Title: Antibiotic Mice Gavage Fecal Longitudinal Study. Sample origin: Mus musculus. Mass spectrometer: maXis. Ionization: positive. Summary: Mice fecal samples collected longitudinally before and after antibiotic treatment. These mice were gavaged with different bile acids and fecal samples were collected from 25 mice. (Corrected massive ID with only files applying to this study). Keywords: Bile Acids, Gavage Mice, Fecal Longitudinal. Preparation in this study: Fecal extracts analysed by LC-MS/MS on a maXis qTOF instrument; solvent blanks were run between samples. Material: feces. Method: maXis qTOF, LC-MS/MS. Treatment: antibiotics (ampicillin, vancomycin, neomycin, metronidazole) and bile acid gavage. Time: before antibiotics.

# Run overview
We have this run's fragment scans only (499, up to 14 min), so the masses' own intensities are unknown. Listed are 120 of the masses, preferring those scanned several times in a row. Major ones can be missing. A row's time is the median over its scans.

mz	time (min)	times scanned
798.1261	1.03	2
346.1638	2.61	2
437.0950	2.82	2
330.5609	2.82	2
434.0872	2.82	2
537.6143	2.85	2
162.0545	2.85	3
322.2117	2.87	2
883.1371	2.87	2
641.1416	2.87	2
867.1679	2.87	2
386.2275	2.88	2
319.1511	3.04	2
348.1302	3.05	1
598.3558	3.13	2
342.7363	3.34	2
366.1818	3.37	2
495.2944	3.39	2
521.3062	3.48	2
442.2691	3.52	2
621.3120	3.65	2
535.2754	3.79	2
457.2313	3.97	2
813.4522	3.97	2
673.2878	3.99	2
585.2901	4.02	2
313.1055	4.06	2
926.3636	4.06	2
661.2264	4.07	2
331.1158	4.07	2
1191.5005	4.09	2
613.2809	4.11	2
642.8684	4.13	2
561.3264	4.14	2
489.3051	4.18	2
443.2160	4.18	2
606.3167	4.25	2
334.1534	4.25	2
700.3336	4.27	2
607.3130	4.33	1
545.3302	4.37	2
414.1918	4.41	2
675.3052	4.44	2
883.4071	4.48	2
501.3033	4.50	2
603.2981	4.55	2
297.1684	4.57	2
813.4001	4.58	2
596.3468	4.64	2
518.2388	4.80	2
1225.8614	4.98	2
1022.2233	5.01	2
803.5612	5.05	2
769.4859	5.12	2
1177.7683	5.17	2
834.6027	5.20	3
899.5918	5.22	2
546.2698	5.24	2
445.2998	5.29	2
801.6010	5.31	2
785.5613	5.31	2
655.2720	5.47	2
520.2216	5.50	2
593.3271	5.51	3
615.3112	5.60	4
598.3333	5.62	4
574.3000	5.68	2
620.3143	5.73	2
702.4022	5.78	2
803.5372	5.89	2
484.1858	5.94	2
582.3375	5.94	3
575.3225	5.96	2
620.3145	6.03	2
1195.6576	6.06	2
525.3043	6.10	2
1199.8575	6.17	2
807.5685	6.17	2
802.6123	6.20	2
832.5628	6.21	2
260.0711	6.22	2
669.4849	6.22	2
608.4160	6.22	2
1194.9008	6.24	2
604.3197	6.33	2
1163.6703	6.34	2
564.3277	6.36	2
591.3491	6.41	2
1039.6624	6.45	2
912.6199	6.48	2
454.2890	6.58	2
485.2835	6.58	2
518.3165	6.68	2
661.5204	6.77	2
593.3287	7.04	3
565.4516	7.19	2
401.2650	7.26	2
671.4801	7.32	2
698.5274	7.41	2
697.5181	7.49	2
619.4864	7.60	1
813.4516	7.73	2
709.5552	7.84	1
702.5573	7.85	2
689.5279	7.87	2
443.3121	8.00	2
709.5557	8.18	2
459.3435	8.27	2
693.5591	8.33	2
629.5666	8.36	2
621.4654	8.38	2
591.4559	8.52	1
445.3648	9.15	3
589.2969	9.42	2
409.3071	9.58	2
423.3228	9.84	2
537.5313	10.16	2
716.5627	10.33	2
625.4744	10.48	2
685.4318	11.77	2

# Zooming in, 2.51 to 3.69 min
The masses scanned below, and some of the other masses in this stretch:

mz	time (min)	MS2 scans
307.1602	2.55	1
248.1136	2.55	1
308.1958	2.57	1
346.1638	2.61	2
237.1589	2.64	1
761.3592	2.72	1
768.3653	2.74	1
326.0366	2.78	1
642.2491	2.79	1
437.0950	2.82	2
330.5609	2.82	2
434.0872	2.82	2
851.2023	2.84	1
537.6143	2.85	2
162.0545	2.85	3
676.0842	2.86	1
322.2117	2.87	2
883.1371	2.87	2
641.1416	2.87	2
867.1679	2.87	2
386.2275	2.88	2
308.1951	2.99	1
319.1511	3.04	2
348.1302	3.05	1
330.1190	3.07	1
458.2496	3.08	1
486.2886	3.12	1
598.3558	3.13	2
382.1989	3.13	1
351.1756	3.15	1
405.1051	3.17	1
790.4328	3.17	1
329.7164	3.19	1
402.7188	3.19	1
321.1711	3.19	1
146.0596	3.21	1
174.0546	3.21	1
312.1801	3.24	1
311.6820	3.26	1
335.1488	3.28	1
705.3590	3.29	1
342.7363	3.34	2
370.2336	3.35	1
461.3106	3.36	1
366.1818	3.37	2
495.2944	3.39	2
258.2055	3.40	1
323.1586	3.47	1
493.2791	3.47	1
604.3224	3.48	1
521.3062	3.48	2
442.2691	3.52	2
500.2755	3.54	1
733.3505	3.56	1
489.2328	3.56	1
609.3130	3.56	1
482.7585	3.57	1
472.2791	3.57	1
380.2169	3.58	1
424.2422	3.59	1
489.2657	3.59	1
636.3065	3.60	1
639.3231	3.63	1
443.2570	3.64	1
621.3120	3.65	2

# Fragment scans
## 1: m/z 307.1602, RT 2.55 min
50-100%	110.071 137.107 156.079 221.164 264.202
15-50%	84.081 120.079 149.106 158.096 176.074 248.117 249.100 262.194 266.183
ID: Low-mass fragments fit 158.096 C11H12N+, 137.107 C8H13N2+, 110.071 C5H8N3+, 84.081 C5H10N+. Often a marker: 110.071 (histidine immonium), 84.081 (lysine or pipecolate immonium); isomers are possible.

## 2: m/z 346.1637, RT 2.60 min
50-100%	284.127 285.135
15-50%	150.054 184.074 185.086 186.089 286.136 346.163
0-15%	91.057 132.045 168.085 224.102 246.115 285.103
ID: Best ion formula, uncertain: C19H24NO5+. (p = 0.55).
Peaks: 346.163 C19H24NO5+ (precursor) | 285.135 C17H19NO3+• | 284.127 C17H18NO3+ (loss of C2H6O2) | 132.045 C8H6NO+

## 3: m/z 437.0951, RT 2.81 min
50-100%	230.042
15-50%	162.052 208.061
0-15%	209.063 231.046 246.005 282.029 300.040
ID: Best ion formula, uncertain: C20H18N2NaO8+. (p = 0.87).
Peaks: 230.042 C10H9NNaO4+ | 162.052 C7H9NNaO2+

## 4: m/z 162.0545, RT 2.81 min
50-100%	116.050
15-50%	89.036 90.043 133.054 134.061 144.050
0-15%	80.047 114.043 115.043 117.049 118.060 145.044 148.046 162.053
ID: Likely formula C9H7NO2 ([M+H]+, ion C9H8NO2+). (p = 0.93). Class: Quinolines and derivatives. A better scan would help confirm this.
Peaks: 134.061 C8H8NO+ (loss of CO) | 116.050 C8H6N+ (loss of CH2O2)
Possible structures for C9H7NO2 [M+H]+ (probability): 0.25 2,8-Quinolinediol, O=c1ccc2cccc(O)c2[nH]1 | 0.05 quinoline-2,6-diol, Oc1ccc2nc(O)ccc2c1 | 0.03 5-hydroxy-1H-quinolin-2-one, O=c1ccc2c(O)cccc2[nH]1 | 0.67 not listed

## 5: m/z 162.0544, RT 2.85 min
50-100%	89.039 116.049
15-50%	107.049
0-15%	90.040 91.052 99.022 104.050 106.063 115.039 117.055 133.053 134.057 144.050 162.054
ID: Likely formula C9H7NO2 ([M+H]+, ion C9H8NO2+). (p = 0.93). Class: Quinolines and derivatives. A better scan would help confirm this.
Peaks: 162.054 C9H8NO2+ (precursor) | 133.053 C8H7NO+• | 116.049 C8H6N+ (loss of CH2O2) | 107.049 C7H7O+ (loss of C2HNO) | 104.050 C7H6N+ (loss of C2H2O2) | 89.039 C7H5+ (loss of C2H3NO2)
Possible structures for C9H7NO2 [M+H]+ (probability): 0.12 2,8-Quinolinediol, O=c1ccc2cccc(O)c2[nH]1 | 0.04 quinoline-2,6-diol, Oc1ccc2nc(O)ccc2c1 | 0.04 Quinoline-4,8-diol, Oc1ccnc2c(O)cccc12 | 0.80 not listed

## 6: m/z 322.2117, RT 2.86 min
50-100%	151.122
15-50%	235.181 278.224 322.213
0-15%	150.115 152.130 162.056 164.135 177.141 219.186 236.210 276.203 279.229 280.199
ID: Ranked ion formulas (unconfirmed): C17H28N3O3+, score 0.85. Top candidate: [M+H]+ of C17H27N3O3. If C17H28N3O3+: fragment formulas: 278.224 C16H28N3O+, 235.181 C14H23N2O+, 219.186 C14H23N2+, 151.122 C9H15N2+.

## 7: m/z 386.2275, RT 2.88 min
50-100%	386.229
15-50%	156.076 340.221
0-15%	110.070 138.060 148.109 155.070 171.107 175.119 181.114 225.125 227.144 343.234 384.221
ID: Best ion formula, uncertain: C18H32N3O6+. A better scan would help confirm this.

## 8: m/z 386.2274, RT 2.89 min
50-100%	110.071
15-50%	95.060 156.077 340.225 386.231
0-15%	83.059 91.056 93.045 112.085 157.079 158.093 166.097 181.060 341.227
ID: Best ion formula, uncertain: C18H32N3O6+. (p = 0.89). Class: Carboxylic acids and derivatives.
Peaks: 386.231 C18H32N3O6+ (precursor) | 181.060 C8H9N2O3+ | 166.097 C8H12N3O+ | 156.077 C6H10N3O2+ | 110.071 C5H8N3+ | 95.060 C5H7N2+ | 93.045 C5H5N2+ | 83.059 C4H7N2+

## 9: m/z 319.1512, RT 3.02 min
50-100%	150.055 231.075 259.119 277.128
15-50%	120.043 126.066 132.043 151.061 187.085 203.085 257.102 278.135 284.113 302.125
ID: Likely formula C14H18N6O3 ([M+H]+, ion C14H19N6O3+). (p = 0.77).
Peaks: 302.125 C14H16N5O3+ (loss of NH3) | 284.113 C14H14N5O2+ (loss of H2O + NH3) | 278.135 C13H18N4O3+• | 277.128 C13H17N4O3+ (loss of CH2N2) | 259.119 C13H15N4O2+ (loss of CH4N2O) | 257.102 C13H13N4O2+ (loss of CH6N2O) | 231.075 C12H11N2O3+ (loss of C2H8N4) | 187.085 C9H9N5+• | 151.061 C6H7N4O+ (loss of C8H12N2O2) | 150.055 C8H8NO2+ (loss of C6H11N5O) | 126.066 C5H8N3O+ (loss of C9H11N3O2) | 120.043 C5H4N4+•

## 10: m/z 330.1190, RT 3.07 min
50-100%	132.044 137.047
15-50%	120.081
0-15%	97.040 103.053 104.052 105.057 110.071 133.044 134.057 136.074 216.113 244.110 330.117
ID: The ion is C15H16N5O4+. (p = 0.91).
Peaks: 330.117 C15H16N5O4+ (precursor) | 216.113 C12H14N3O+ (loss of C3H2N2O3) | 137.047 C7H7NO2+• | 132.044 C8H6NO+ (loss of C7H10N4O3) | 120.081 C8H10N+ | 110.071 C5H8N3+ | 97.040 C4H5N2O+

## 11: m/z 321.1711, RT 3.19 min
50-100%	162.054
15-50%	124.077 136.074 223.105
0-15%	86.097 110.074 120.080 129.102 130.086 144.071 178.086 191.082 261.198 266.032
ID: Low-mass fragments fit 129.102 C6H13N2O+, 86.097 C5H12N+.

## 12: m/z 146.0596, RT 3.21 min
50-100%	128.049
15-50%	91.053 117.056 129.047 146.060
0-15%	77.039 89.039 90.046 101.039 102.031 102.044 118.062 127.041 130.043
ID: The ion is C9H8NO+. (p = 1.00). Class: Isoquinolines and derivatives.
Peaks: 146.060 C9H8NO+ (precursor) | 128.049 C9H6N+ (loss of H2O) | 117.056 C8H7N+• | 101.039 C8H5+ (loss of CH3NO) | 91.053 C7H7+ (loss of C2HNO) | 89.039 C7H5+ (loss of C2H3NO) | 77.039 C6H5+ (loss of C3H3NO)

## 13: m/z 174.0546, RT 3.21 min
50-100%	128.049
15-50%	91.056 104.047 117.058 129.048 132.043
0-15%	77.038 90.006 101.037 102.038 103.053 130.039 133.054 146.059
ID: Tentatively (2-oxo-2,3-dihydro-1H-indol-3-yl)acetic acid, O=C(O)CC1C(O)=Nc2ccccc21 (C10H9NO3, [M+H-H2O]+). This ion alone may not settle the call. (p = 0.52).
Peaks: 146.059 C9H8NO+ (loss of CO) | 132.043 C8H6NO+ (loss of C2H2O) | 128.049 C9H6N+ (loss of CH2O2) | 117.058 C8H7N+• | 77.038 C6H5+ (loss of C4H3NO2)

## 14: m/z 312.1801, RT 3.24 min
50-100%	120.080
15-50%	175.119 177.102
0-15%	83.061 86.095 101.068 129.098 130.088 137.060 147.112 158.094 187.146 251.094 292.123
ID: Low-mass fragments fit 147.112 C6H15N2O2+, 120.080 C8H10N+, 83.061 C4H7N2+. Often a marker: 120.080 (phenylalanine immonium); isomers are possible. Ranked ion formulas (unconfirmed): C16H26NO5+, score 0.10.

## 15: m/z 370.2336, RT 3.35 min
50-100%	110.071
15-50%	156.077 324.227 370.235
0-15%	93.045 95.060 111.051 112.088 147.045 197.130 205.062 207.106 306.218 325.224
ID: The ion is C18H32N3O5+. (p = 0.98).
Peaks: 370.235 C18H32N3O5+ (precursor) | 324.227 C17H30N3O3+ (loss of CH2O2) | 306.218 C17H28N3O2+ (loss of CH2O2 + H2O) | 156.077 C6H10N3O2+ | 147.045 C9H7O2+ | 110.071 C5H8N3+ | 95.060 C5H7N2+ | 93.045 C5H5N2+

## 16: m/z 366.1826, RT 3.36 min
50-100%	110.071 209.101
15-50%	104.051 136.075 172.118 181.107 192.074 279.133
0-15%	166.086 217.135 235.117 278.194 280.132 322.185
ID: Low-mass fragments fit 172.118 C6H14N5O+, 110.071 C5H8N3+. Often a marker: 110.071 (histidine immonium); isomers are possible.

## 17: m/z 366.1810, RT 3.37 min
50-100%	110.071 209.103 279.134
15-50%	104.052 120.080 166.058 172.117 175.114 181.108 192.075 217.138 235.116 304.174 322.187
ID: Low-mass fragments fit 120.080 C8H10N+. Often a marker: 120.080 (phenylalanine immonium); isomers are possible.

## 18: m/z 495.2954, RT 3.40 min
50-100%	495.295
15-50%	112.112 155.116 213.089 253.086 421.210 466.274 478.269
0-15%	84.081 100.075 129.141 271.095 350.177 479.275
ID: Likely formula C28H38N4O4 ([M+H]+, ion C28H39N4O4+). A better scan would help confirm this. (p = 0.88).
Peaks: 495.295 C28H39N4O4+ (precursor) | 479.275 C28H37N3O4+• | 478.269 C28H36N3O4+ (loss of NH3) | 421.210 C25H29N2O4+ (loss of C3H10N2) | 350.177 C25H22N2+• | 253.086 C16H13O3+ | 213.089 C12H11N3O+• | 112.112 C7H14N+ | 100.075 C5H10NO+ | 84.081 C5H10N+

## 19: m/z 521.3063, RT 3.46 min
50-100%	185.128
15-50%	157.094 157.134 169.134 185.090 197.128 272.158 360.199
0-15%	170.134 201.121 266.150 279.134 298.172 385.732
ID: Low-mass fragments fit 169.134 C9H17N2O+, 157.134 C8H17N2O+.

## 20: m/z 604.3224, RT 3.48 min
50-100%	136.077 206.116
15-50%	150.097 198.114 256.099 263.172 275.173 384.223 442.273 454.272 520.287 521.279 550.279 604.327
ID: Precursor loses C6H10O5 to 442.273.

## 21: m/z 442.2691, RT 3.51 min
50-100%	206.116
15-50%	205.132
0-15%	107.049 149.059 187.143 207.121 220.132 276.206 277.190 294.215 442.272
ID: Likely formula C25H35N3O4 ([M+H]+, ion C25H36N3O4+). (p = 0.87). Class: Phenols.
Peaks: 442.272 C25H36N3O4+ (precursor) | 294.215 C16H28N3O2+ (loss of C9H8O2) | 277.190 C16H25N2O2+ (loss of C9H11NO2) | 276.206 C16H26N3O+ (loss of C9H10O3) | 220.132 C13H18NO2+ | 206.116 C12H16NO2+ | 205.132 C12H17N2O+ | 187.143 C9H19N2O2+ | 149.059 C9H9O2+ | 107.049 C7H7O+
Possible structures for C25H35N3O4 [M+H]+ (probability): 0.11 NCCCCN(CCCNC(=O)CCc1ccc(O)cc1)C(=O)CCc1ccc(O)cc1 (in silico) | 0.05 O=C(CCc1ccc(O)cc1)NCCCCNCCCNC(=O)CCc1ccc(O)cc1 (in silico) | 0.84 not listed

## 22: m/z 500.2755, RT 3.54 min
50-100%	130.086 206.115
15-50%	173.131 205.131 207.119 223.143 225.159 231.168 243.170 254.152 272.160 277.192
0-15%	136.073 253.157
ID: Likely formula C27H37N3O6 ([M+H]+, ion C27H38N3O6+). (p = 0.76).
Peaks: 277.192 C16H25N2O2+ | 272.160 C12H22N3O4+ | 254.152 C14H22O4+• | 243.170 C12H23N2O3+ | 225.159 C12H21N2O2+ | 223.143 C12H19N2O2+ | 130.086 C6H12NO2+
Possible structures (probability): 0.12 O=C(CO)NCCCCN(CCCNC(=O)CCc1ccc(O)cc1)C(=O)CCc1ccc(O)cc1 as [M+H]+ (in silico) | 0.04 CN(C(=O)OCC1c2ccccc2-c2ccccc21)C(CCCCNC(=O)OC(C)(C)C)C(=O)O as [M+NH4]+ | 0.84 not listed

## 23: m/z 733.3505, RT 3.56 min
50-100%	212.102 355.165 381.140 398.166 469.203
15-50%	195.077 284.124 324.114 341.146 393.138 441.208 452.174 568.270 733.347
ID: Best ion formula, uncertain: C33H49N8O11+. (p = 0.70).
Peaks: 733.347 C33H49N8O11+ (precursor) | 568.270 C24H38N7O9+ (loss of C9H11NO2) | 212.102 C9H14N3O3+ | 195.077 C9H11N2O3+
Possible structures for C33H48N8O11 [M+H]+ (probability): 0.10 CC(NC(=O)CNC(=O)C(CCC(=O)O)NC(=O)C1CCCN1C(=O)C(N)CC(N)=O)C(=O)NC(C(=O)NC(Cc1ccccc1)C(=O)O)C(C)C (in silico) | 0.90 not listed

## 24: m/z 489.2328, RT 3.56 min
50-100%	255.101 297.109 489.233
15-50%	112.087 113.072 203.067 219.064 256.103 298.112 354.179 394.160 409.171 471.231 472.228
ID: Low-mass fragments fit 113.072 C5H9N2O+.

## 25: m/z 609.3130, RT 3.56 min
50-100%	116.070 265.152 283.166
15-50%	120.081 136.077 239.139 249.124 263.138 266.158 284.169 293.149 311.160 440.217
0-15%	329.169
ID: Best ion formula, uncertain: C29H45N4O10+. (p = 0.52).
Peaks: 329.169 C15H25N2O6+ | 311.160 C15H23N2O5+ | 293.149 C15H21N2O4+ | 283.166 C14H23N2O4+ | 263.138 C14H19N2O3+ | 249.124 C13H17N2O3+ | 239.139 C12H19N2O3+ | 120.081 C8H10N+ | 116.070 C5H10NO2+

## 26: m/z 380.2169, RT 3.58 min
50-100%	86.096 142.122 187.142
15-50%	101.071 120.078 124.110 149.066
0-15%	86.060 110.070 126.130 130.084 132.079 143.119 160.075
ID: Best ion formula, uncertain: C19H30N3O5+. (p = 0.69).
Peaks: 160.075 C10H10NO+ | 142.122 C8H16NO+ | 101.071 C4H9N2O+ | 86.096 C5H12N+ | 86.060 C4H8NO+
Possible structures for C19H29N3O5 [M+H]+ (probability): 0.16 Thr-Ile-Phe, CCC(C)C(NC(=O)C(N)C(C)O)C(=O)NC(Cc1ccccc1)C(=O)O | 0.08 Thr-Leu-Phe, CC(C)CC(NC(=O)C(N)C(C)O)C(=O)NC(Cc1ccccc1)C(=O)O | 0.05 Leu-Thr-Phe, CC(C)CC(N)C(=O)NC(C(=O)NC(Cc1ccccc1)C(=O)O)C(C)O | 0.05 Ile-Thr-Phe, CCC(C)C(N)C(=O)NC(C(=O)NC(Cc1ccccc1)C(=O)O)C(C)O | 0.66 not listed

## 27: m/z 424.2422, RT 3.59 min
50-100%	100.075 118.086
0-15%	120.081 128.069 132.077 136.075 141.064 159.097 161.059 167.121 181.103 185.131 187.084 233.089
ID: Low-mass fragments fit 120.081 C8H10N+, 118.086 C5H12NO2+.

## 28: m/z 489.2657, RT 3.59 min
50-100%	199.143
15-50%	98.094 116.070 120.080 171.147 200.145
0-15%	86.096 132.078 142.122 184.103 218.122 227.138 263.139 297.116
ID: Low-mass fragments fit 120.080 C8H10N+, 116.070 C5H10NO2+, 86.096 C5H12N+. Often a marker: 120.080 (phenylalanine immonium); isomers are possible.

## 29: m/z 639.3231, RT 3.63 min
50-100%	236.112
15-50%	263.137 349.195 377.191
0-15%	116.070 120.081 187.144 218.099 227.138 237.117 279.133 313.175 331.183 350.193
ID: Likely formula C30H46N4O11 ([M+H]+, ion C30H47N4O11+). (p = 0.89). Class: Carboxylic acids and derivatives.
Peaks: 377.191 C16H29N2O8+ | 350.193 C14H28N3O7+ | 331.183 C10H27N4O8+ | 313.175 C15H25N2O5+ | 279.133 C14H19N2O4+ | 263.137 C14H19N2O3+ | 236.112 C9H18NO6+ | 227.138 C11H19N2O3+ | 187.144 C9H19N2O2+ | 120.081 C8H10N+ | 116.070 C5H10NO2+
Possible structures for C30H46N4O11 [M+H]+ (probability): 0.09 CC(C)CC(NC(=O)C(NCC(=O)C(O)C(O)C(O)CO)C(C)O)C(=O)NC(Cc1ccccc1)C(=O)N1CCCC1C(=O)O (in silico) | 0.09 CCC(C)C(NC(=O)C(NCC(=O)C(O)C(O)C(O)CO)C(C)O)C(=O)NC(Cc1ccccc1)C(=O)N1CCCC1C(=O)O (in silico) | 0.82 not listed

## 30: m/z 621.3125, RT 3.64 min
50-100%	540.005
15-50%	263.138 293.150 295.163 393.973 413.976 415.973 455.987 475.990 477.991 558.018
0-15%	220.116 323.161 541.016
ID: Best ion formula, uncertain: C30H45N4O10+. This ion alone may not settle the call. Much of the strong signal is not assigned to this ion.

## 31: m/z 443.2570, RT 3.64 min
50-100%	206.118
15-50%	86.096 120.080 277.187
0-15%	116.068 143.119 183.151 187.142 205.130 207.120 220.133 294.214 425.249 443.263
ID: Low-mass fragments fit 143.119 C7H15N2O+, 86.096 C5H12N+. Often a marker: 86.096 (leucine or isoleucine immonium); isomers are possible.

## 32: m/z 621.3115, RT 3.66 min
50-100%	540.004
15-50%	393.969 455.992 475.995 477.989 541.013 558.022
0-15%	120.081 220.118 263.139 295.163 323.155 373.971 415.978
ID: Best ion formula, uncertain: C30H45N4O10+. This ion alone may not settle the call. Much of the strong signal is not assigned to this ion.

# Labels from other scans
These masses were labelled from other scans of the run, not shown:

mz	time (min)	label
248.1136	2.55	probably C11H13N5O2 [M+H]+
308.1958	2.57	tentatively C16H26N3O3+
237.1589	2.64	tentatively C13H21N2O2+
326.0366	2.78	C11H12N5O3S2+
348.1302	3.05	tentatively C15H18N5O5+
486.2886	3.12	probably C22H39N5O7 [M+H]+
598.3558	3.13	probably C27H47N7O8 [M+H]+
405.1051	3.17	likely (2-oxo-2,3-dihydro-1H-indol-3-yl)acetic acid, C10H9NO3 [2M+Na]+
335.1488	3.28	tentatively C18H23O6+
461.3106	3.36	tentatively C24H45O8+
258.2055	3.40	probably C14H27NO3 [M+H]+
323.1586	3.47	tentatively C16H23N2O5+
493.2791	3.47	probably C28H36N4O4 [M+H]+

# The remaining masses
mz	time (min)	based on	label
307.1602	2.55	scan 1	unknown
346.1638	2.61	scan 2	tentatively C19H24NO5+
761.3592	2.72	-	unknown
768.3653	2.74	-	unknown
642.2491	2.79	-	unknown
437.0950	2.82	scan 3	tentatively C20H18N2NaO8+
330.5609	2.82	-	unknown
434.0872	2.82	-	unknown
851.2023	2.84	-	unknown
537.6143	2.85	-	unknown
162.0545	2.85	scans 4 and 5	probably C9H7NO2 [M+H]+
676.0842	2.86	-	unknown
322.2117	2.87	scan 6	unknown
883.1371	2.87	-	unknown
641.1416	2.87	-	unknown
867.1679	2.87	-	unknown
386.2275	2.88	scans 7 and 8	tentatively C18H32N3O6+
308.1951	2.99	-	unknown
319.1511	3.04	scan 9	probably C14H18N6O3 [M+H]+
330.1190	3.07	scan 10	C15H16N5O4+
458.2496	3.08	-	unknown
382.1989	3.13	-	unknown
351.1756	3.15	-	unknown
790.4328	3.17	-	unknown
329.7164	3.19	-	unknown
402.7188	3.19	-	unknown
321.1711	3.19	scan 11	unknown
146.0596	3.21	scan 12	C9H8NO+
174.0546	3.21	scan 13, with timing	probably [M+H-H2O]+ of the molecule that gives 405.1051 (likely (2-oxo-2,3-dihydro-1H-indol-3-yl)acetic acid)
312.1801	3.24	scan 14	unknown
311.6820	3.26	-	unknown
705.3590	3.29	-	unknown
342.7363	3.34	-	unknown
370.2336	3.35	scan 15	C18H32N3O5+
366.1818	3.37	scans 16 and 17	unknown
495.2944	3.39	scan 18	probably C28H38N4O4 [M+H]+
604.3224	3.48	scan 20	unknown
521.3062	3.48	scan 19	unknown
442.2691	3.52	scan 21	probably C25H35N3O4 [M+H]+
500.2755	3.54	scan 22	probably C27H37N3O6 [M+H]+
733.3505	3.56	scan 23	tentatively C33H49N8O11+
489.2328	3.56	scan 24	unknown
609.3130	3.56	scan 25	tentatively C29H45N4O10+
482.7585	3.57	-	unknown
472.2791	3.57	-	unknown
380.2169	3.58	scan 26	tentatively C19H30N3O5+
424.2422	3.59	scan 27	unknown
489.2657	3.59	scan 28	unknown
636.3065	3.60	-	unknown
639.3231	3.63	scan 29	probably C30H46N4O11 [M+H]+
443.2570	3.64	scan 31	unknown
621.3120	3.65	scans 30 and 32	tentatively C30H45N4O10+ (the spectrum may be mixed)

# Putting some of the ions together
- At 3.17 min, 2 masses probably come from one molecule, likely (2-oxo-2,3-dihydro-1H-indol-3-yl)acetic acid (C10H9NO3): 405.1051 [2M+Na]+ and 174.0546 [M+H-H2O]+.